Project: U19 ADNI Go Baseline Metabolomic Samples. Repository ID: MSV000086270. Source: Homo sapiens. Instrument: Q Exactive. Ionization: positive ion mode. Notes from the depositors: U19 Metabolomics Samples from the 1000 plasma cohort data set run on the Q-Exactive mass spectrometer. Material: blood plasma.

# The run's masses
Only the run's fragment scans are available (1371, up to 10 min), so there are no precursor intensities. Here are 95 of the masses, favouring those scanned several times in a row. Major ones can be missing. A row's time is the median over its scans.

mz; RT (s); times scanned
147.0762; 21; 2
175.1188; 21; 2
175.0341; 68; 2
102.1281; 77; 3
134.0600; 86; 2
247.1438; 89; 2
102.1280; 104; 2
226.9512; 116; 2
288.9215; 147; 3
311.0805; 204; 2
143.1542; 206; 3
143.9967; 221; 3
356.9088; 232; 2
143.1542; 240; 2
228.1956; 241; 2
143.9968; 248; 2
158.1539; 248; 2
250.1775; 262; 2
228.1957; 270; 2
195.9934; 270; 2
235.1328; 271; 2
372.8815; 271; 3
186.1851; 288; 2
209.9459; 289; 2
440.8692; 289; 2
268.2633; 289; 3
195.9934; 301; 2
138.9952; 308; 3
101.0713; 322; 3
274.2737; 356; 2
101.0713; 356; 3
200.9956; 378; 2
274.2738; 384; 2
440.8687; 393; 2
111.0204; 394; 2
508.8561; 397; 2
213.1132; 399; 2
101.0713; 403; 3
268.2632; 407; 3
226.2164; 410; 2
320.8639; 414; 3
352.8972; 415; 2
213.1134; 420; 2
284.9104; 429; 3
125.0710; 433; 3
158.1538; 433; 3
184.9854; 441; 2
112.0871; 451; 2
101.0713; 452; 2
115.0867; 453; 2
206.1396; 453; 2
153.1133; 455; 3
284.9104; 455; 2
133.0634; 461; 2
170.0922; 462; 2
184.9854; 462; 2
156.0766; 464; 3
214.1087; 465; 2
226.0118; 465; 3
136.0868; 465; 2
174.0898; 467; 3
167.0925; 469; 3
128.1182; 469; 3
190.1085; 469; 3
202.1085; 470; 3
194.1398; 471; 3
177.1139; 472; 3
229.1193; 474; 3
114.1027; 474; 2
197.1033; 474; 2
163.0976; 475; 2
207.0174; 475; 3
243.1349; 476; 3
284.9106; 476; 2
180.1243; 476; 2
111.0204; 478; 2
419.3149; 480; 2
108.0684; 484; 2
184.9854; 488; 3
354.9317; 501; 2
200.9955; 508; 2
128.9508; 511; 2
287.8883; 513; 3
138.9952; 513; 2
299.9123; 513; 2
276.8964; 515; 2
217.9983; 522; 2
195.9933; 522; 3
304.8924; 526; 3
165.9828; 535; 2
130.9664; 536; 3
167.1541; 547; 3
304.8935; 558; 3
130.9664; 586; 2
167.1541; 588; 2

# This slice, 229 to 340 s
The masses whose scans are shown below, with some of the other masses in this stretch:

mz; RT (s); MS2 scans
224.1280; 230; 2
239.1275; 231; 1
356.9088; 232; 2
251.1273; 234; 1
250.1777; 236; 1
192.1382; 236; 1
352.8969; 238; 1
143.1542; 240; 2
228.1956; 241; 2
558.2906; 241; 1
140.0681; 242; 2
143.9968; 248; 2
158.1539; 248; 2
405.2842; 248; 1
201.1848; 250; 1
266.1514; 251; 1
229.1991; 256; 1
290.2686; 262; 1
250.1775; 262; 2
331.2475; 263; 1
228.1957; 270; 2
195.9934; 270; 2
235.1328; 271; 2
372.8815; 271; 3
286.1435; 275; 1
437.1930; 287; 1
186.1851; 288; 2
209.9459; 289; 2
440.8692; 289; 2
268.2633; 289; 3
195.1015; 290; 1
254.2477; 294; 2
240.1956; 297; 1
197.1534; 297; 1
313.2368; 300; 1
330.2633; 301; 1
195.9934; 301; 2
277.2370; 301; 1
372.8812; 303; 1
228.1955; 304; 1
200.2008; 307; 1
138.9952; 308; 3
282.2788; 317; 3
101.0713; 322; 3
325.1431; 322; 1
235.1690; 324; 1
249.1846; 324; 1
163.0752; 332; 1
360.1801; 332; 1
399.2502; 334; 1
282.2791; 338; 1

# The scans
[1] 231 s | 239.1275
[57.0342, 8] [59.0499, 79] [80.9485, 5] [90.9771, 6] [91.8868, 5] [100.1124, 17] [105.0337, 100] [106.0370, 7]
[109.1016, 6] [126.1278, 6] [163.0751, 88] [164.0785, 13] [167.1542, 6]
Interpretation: Ion C13H19O4+, likely [M+H]+ of C13H18O4; structure open. Class: Benzene and substituted derivatives.
Candidates for C13H18O4 [M+H]+, with the chance of each: 1-(1-hydroxypropan-2-yloxy)propan-2-yl benzoate, CC(CO)OCC(C)OC(=O)c1ccccc1: 5%; 3-(3-hydroxypropoxy)propyl benzoate, O=C(OCCCOCCCO)c1ccccc1: 4%; 1-(2-hydroxypropoxy)propan-2-yl benzoate, CC(O)COCC(C)OC(=O)c1ccccc1: 3%; something else: 88%
Fragment ions: 163.0751 C10H11O2+ loss of C3H8O2; 109.1016 C8H13+; 105.0337 C7H5O+; 59.0499 C3H7O+; 57.0342 C3H5O+

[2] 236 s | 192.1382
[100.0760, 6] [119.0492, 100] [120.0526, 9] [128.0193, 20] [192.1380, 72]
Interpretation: Composition C12H18NO+; not identified further.
Fragment ions: 192.1380 C12H18NO+ precursor; 119.0492 C8H7O+ loss of C4H11N; 100.0760 C5H10NO+ loss of C7H8

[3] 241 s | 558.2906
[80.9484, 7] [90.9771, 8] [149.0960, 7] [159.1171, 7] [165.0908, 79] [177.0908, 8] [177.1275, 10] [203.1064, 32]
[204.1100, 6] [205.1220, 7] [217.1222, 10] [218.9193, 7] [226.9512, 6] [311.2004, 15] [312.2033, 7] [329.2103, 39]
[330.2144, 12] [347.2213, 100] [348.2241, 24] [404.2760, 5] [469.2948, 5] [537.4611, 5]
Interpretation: Ion C27H44NO11+, likely [M+NH4]+ of C27H40O11; structure open.
Fragment ions: 347.2213 C21H31O4+; 329.2103 C21H29O3+; 217.1222 C14H17O2+; 205.1220 C13H17O2+; 203.1064 C13H15O2+; 177.1275 C12H17O+; 177.0908 C11H13O2+; 165.0908 C10H13O2+; 159.1171 C12H15+; 149.0960 C10H13O+

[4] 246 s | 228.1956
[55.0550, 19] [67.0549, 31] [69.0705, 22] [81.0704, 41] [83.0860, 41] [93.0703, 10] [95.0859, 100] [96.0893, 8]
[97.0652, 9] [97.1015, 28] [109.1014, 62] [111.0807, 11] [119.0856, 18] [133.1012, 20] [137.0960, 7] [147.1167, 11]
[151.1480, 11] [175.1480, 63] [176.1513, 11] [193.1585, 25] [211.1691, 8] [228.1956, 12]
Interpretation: Composition C13H26NO2+; not identified further.
Fragment ions: 228.1956 C13H26NO2+ precursor; 211.1691 C13H23O2+ loss of NH3; 193.1585 C13H21O+ loss of H2O + NH3; 175.1480 C13H19+ loss of 2 H2O + NH3; 151.1480 C11H19+ loss of C2H7NO2; 147.1167 C11H15+; 133.1012 C10H13+; 119.0856 C9H11+; 111.0807 C7H11O+; 109.1014 C8H13+; 97.1015 C7H13+; 97.0652 C6H9O+; 95.0859 C7H11+; 93.0703 C7H9+; 83.0860 C6H11+; 81.0704 C6H9+; 69.0705 C5H9+; 67.0549 C5H7+; 55.0550 C4H7+

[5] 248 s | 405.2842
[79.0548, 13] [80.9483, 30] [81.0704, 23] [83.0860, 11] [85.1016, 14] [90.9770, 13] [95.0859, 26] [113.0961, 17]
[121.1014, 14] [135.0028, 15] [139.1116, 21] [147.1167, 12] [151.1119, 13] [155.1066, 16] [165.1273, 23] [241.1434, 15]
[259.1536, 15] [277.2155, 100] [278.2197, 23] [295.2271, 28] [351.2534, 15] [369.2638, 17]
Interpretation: Ion C21H41O7+, likely [M+H]+ of C21H40O7; structure open. Class: Fatty Acyls.
Fragment ions: 369.2638 C21H37O5+ loss of 2 H2O; 351.2534 C21H35O4+ loss of 3 H2O; 295.2271 C18H31O3+; 277.2155 C18H29O2+; 259.1536 C13H23O5+; 165.1273 C11H17O+; 155.1066 C9H15O2+; 151.1119 C10H15O+; 147.1167 C11H15+; 139.1116 C9H15O+; 121.1014 C9H13+; 113.0961 C7H13O+; 95.0859 C7H11+; 85.1016 C6H13+; 83.0860 C6H11+; 81.0704 C6H9+; 79.0548 C6H7+

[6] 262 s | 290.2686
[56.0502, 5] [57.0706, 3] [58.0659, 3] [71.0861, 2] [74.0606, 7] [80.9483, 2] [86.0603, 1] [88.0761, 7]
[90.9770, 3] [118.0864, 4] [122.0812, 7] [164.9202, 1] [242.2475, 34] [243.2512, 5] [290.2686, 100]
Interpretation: Ion C16H36NO3+, likely [M+H]+ of C16H35NO3; structure open. Class: Organonitrogen compounds.
Candidates for C16H35NO3 [M+H]+, with the chance of each: N,N-bis(2-hydroxyethyl)dodecan-1-amine oxide, CCCCCCCCCCCC[N+]([O-])(CCO)CCO: 49%; something else: 51%
Fragment ions: 290.2686 C16H36NO3+ precursor; 242.2475 C15H32NO+ loss of CH4O2; 122.0812 C4H12NO3+; 118.0864 C5H12NO2+; 88.0761 C4H10NO+; 86.0603 C4H8NO+; 74.0606 C3H8NO+; 71.0861 C5H11+; 58.0659 C3H8N+; 57.0706 C4H9+; 56.0502 C3H6N+

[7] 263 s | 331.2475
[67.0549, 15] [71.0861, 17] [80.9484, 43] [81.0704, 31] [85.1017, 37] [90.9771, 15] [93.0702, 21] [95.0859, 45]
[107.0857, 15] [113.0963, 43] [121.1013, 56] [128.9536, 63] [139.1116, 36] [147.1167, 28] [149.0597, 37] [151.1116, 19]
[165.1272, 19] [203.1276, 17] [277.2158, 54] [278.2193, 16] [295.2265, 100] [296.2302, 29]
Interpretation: Ion C18H35O5+, likely [M+H]+ of C18H34O5; structure open.
Fragment ions: 295.2265 C18H31O3+ loss of 2 H2O; 277.2158 C18H29O2+ loss of 3 H2O; 203.1276 C10H19O4+; 165.1272 C11H17O+; 151.1116 C10H15O+; 149.0597 C9H9O2+; 147.1167 C11H15+; 139.1116 C9H15O+; 121.1013 C9H13+; 113.0963 C7H13O+; 107.0857 C8H11+; 95.0859 C7H11+; 93.0702 C7H9+; 85.1017 C6H13+; 81.0704 C6H9+; 71.0861 C5H11+; 67.0549 C5H7+

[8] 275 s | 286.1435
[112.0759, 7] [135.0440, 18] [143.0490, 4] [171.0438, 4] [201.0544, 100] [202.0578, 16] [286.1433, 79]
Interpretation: Level 2: Piperine | C17H19NO3 | [M+H]+ | C1CCCCN1C(=O)C=CC=Cc1ccc2c(c1)OCO2.
Fragment ions: 286.1433 C17H20NO3+ precursor; 201.0544 C12H9O3+ (*C(=O)C=CC=Cc1ccc2c(c1)OCO2); 171.0438 C11H7O2+; 143.0490 C10H7O+; 135.0440 C8H7O2+; 112.0759 C6H10NO+ (*C(=O)N1CCCCC1)

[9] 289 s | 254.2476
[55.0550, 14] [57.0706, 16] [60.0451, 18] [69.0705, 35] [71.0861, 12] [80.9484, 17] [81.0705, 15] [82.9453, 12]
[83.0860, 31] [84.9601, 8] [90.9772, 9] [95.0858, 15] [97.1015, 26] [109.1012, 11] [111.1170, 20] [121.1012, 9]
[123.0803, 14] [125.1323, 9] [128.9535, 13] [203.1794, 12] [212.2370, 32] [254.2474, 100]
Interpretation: Composition C16H32NO+; not identified further.
Candidates, with the chance of each: N-[(Z)-tetradec-9-enyl]acetamide, CCCCC=CCCCCCCCCNC(C)=O as [M+H]+: 12%; N-(3-hydroxytetradecan-2-yl)acetamide, CCCCCCCCCCCC(O)C(C)NC(C)=O as [M+H-H2O]+: 7%; something else: 81%
Fragment ions: 254.2474 C16H32NO+ precursor; 212.2370 C14H30N+ loss of C2H2O; 125.1323 C9H17+; 123.0803 C8H11O+; 121.1012 C9H13+; 111.1170 C8H15+; 109.1012 C8H13+; 97.1015 C7H13+; 95.0858 C7H11+; 83.0860 C6H11+; 81.0705 C6H9+; 71.0861 C5H11+; 69.0705 C5H9+; 60.0451 C2H6NO+; 57.0706 C4H9+; 55.0550 C4H7+

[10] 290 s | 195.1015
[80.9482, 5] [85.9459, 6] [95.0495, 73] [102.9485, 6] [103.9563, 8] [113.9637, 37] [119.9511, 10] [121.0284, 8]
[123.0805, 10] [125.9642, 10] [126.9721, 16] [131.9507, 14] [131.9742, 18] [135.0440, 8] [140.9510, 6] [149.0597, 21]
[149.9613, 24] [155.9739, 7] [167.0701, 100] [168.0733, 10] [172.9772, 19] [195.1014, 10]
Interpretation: Ion C11H15O3+, likely [M+H]+ of C11H14O3; structure open.
Candidates for C11H14O3 [M+H]+, with the chance of each: Ethyl 4-ethoxybenzoate, CCOC(=O)c1ccc(OCC)cc1: 46%; something else: 54%
Fragment ions: 195.1014 C11H15O3+ precursor; 167.0701 C9H11O3+ loss of C2H4; 149.0597 C9H9O2+ loss of C2H6O; 135.0440 C8H7O2+ loss of C3H8O; 123.0805 C8H11O+ loss of C3H4O2; 121.0284 C7H5O2+ loss of C4H10O; 95.0495 C6H7O+

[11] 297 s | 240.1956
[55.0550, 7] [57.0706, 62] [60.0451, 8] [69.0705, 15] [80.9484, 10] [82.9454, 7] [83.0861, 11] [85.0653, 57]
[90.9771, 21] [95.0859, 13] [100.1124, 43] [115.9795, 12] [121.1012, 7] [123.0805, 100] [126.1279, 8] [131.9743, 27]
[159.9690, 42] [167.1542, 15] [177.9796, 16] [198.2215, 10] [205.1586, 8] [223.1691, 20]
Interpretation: Composition C14H26NO2+; not identified further.
Fragment ions: 223.1691 C14H23O2+ loss of NH3; 205.1586 C14H21O+ loss of H2O + NH3; 123.0805 C8H11O+; 121.1012 C9H13+; 95.0859 C7H11+; 85.0653 C5H9O+; 83.0861 C6H11+; 69.0705 C5H9+; 57.0706 C4H9+; 55.0550 C4H7+

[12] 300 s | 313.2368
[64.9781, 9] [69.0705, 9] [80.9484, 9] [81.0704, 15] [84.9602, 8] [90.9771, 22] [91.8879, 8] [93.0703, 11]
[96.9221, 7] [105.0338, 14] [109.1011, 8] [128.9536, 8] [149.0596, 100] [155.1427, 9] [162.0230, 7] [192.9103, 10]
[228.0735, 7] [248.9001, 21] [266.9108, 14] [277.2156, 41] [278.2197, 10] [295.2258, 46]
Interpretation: Tentatively the lipid FA 18:2;O2 (C18H32O4, [M+H]+).
Fragment ions: 277.2156 C18H29O2+ loss of 2 H2O; 155.1427 C10H19O+; 149.0596 C9H9O2+; 109.1011 C8H13+; 105.0338 C7H5O+; 93.0703 C7H9+; 81.0704 C6H9+; 69.0705 C5H9+

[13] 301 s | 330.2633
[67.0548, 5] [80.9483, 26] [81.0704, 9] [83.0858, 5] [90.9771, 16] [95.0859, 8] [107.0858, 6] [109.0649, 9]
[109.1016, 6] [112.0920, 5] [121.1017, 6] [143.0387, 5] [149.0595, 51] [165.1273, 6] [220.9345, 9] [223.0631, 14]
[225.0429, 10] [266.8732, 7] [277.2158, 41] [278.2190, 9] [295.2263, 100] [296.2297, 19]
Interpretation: Appears at about the same time as scan 12, and the two masses fit one molecule, C18H32O4, as [M+H]+ there and [M+NH4]+ here. The ion is then C18H36NO4+.
Fragment ions: 295.2263 C18H31O3+ loss of H2O + NH3; 277.2158 C18H29O2+ loss of 2 H2O + NH3; 165.1273 C11H17O+; 149.0595 C9H9O2+; 121.1017 C9H13+; 109.1016 C8H13+; 109.0649 C7H9O+; 107.0858 C8H11+; 95.0859 C7H11+; 83.0858 C6H11+; 81.0704 C6H9+; 67.0548 C5H7+

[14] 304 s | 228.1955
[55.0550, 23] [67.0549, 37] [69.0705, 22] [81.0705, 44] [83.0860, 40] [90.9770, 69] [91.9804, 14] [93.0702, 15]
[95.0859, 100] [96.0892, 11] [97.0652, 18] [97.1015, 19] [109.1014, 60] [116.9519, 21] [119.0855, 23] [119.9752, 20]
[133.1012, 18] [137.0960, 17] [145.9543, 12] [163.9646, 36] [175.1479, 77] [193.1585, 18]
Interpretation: Composition C13H26NO2+; not identified further.
Fragment ions: 193.1585 C13H21O+ loss of H2O + NH3; 175.1479 C13H19+ loss of 2 H2O + NH3; 133.1012 C10H13+; 119.0855 C9H11+; 109.1014 C8H13+; 97.1015 C7H13+; 97.0652 C6H9O+; 95.0859 C7H11+; 93.0702 C7H9+; 83.0860 C6H11+; 81.0705 C6H9+; 69.0705 C5H9+; 67.0549 C5H7+; 55.0550 C4H7+

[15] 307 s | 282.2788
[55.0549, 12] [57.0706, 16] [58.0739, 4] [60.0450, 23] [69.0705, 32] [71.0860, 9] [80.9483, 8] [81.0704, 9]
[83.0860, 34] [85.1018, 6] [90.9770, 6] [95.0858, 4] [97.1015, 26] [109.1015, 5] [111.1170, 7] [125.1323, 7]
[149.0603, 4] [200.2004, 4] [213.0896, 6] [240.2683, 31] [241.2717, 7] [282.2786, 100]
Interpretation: Composition C18H36NO+; not identified further.
Candidates, with the chance of each: N-[(E)-hexadec-2-enyl]acetamide, CCCCCCCCCCCCCC=CCNC(C)=O as [M+H]+: 44%; N-[(2S,3R)-3-hydroxyhexadecan-2-yl]acetamide, CCCCCCCCCCCCCC(O)C(C)NC(C)=O as [M+H-H2O]+: 8%; something else: 48%
Fragment ions: 282.2786 C18H36NO+ precursor; 240.2683 C16H34N+ loss of C2H2O; 200.2004 C12H26NO+ loss of C6H10; 125.1323 C9H17+; 111.1170 C8H15+; 109.1015 C8H13+; 97.1015 C7H13+; 95.0858 C7H11+; 85.1018 C6H13+; 83.0860 C6H11+; 81.0704 C6H9+; 71.0860 C5H11+; 69.0705 C5H9+; 60.0450 C2H6NO+; 57.0706 C4H9+; 55.0549 C4H7+

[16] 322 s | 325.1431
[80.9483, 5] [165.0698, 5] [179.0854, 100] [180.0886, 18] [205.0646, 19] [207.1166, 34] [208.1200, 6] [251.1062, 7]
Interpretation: Ion C20H21O4+, likely [M+H]+ of C20H20O4; structure open.
Fragment ions: 251.1062 C17H15O2+ loss of C3H6O2; 207.1166 C16H15+; 205.0646 C15H9O+; 179.0854 C14H11+; 165.0698 C13H9+

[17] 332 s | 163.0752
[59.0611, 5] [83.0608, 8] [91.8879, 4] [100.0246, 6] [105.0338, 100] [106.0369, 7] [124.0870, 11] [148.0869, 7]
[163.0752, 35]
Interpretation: Composition C10H11O2+; not identified further.
Candidates, with the chance of each: Benzoylacetone, CC(=O)CC(=O)c1ccccc1 as [M+H]+: 41%; Allyl benzoate, C=CCOC(=O)c1ccccc1 as [M+H]+: 6%; 3-hydroxypropyl benzoate, O=C(OCCCO)c1ccccc1 as [M+H-H2O]+: 3%; something else: 50%
Fragment ions: 163.0752 C10H11O2+ precursor; 105.0338 C7H5O+ loss of C3H6O

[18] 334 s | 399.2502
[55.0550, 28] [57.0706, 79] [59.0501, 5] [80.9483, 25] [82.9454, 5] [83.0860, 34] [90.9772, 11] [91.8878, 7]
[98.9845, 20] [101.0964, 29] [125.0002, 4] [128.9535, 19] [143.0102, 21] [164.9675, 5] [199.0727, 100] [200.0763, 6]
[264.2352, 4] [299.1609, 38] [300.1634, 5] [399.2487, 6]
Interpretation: [M+H]+ of C18H39O7P: Tri(butoxyethyl)phosphate, CCCCOCCOP(=O)(OCCOCCCC)OCCOCCCC. Class: Organic phosphoric acids and derivatives.
Candidates for C18H39O7P [M+H]+, with the chance of each: Tri(butoxyethyl)phosphate, CCCCOCCOP(=O)(OCCOCCCC)OCCOCCCC: 95%; something else: 5%
Fragment ions: 399.2487 C18H40O7P+ precursor; 299.1609 C12H28O6P+ (*OP(=O)(OCCOCCCC)OCCOCCCC); 199.0727 C6H16O5P+; 143.0102 C2H8O5P+; 125.0002 C2H6O4P+; 101.0964 C6H13O+ (*CCOCCCC); 98.9845 H4O4P+; 83.0860 C6H11+; 59.0501 C3H7O+; 57.0706 C4H9+ (*CCCC); 55.0550 C4H7+

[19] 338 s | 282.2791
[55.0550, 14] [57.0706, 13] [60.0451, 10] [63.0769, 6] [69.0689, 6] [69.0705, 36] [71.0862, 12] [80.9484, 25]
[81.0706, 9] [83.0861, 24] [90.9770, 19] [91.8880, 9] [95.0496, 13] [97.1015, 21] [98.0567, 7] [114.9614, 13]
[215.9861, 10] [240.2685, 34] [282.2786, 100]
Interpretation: Composition C18H36NO+; not identified further.
Candidates, with the chance of each: CCCCCCC=CCCCCCCCCNC(C)=O as [M+H]+ (in silico): 8%; N-[(2S,3R)-3-hydroxyhexadecan-2-yl]acetamide, CCCCCCCCCCCCCC(O)C(C)NC(C)=O as [M+H-H2O]+: 4%; something else: 88%
Fragment ions: 282.2786 C18H36NO+ precursor; 240.2685 C16H34N+ loss of C2H2O; 97.1015 C7H13+; 95.0496 C6H7O+; 83.0861 C6H11+; 81.0706 C6H9+; 71.0862 C5H11+; 69.0705 C5H9+; 60.0451 C2H6NO+; 57.0706 C4H9+; 55.0550 C4H7+

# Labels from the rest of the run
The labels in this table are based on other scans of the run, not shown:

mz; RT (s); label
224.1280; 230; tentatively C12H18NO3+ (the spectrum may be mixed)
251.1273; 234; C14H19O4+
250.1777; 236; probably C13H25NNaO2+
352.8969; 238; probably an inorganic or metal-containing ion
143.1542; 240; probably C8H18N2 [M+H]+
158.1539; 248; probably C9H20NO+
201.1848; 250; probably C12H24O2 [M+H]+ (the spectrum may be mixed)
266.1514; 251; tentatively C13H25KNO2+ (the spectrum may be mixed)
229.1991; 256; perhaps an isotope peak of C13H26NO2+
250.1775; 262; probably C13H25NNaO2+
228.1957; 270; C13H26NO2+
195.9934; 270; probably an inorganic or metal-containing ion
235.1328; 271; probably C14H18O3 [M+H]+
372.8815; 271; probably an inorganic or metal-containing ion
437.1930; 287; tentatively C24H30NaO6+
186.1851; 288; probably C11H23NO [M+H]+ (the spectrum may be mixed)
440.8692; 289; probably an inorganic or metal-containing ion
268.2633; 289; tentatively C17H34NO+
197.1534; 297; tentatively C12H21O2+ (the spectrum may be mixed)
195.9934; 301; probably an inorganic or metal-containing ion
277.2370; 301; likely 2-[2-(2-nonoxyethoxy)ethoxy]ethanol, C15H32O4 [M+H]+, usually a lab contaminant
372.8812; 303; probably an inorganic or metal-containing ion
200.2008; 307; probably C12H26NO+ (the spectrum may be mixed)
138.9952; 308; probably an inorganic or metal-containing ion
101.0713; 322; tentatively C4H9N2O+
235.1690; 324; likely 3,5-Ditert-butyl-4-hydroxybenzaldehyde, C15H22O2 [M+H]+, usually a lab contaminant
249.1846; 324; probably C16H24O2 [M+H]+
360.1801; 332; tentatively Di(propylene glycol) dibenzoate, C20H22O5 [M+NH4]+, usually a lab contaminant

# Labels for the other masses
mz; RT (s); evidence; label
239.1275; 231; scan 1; probably C13H18O4 [M+H]+
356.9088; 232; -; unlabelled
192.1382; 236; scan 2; C12H18NO+
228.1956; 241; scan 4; C13H26NO2+
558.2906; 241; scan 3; probably C27H40O11 [M+NH4]+
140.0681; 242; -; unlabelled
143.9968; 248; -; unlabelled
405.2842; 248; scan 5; probably C21H40O7 [M+H]+
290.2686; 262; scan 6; probably C16H35NO3 [M+H]+
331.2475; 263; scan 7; probably C18H34O5 [M+H]+
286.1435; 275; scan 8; putatively Piperine, C17H19NO3 [M+H]+
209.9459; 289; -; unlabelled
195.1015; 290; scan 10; probably C11H14O3 [M+H]+
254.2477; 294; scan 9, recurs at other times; C16H32NO+ (perhaps background, or a peak's tail)
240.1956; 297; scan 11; C14H26NO2+
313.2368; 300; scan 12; tentatively FA 18:2;O2, C18H32O4 [M+H]+
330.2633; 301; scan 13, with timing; probably [M+NH4]+ of the molecule that gives 313.2368 (tentatively FA 18:2;O2)
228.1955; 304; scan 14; C13H26NO2+
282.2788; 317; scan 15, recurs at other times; C18H36NO+ (perhaps background, or a peak's tail)
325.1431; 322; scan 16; probably C20H20O4 [M+H]+
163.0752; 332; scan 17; C10H11O2+
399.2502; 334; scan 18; Tri(butoxyethyl)phosphate, C18H39O7P [M+H]+, usually a lab contaminant
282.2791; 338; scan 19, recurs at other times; C18H36NO+ (perhaps background, or a peak's tail)

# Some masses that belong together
- At 300 s, 2 masses probably come from one molecule, tentatively FA 18:2;O2 (C18H32O4): 313.2368 [M+H]+ and 330.2633 [M+NH4]+.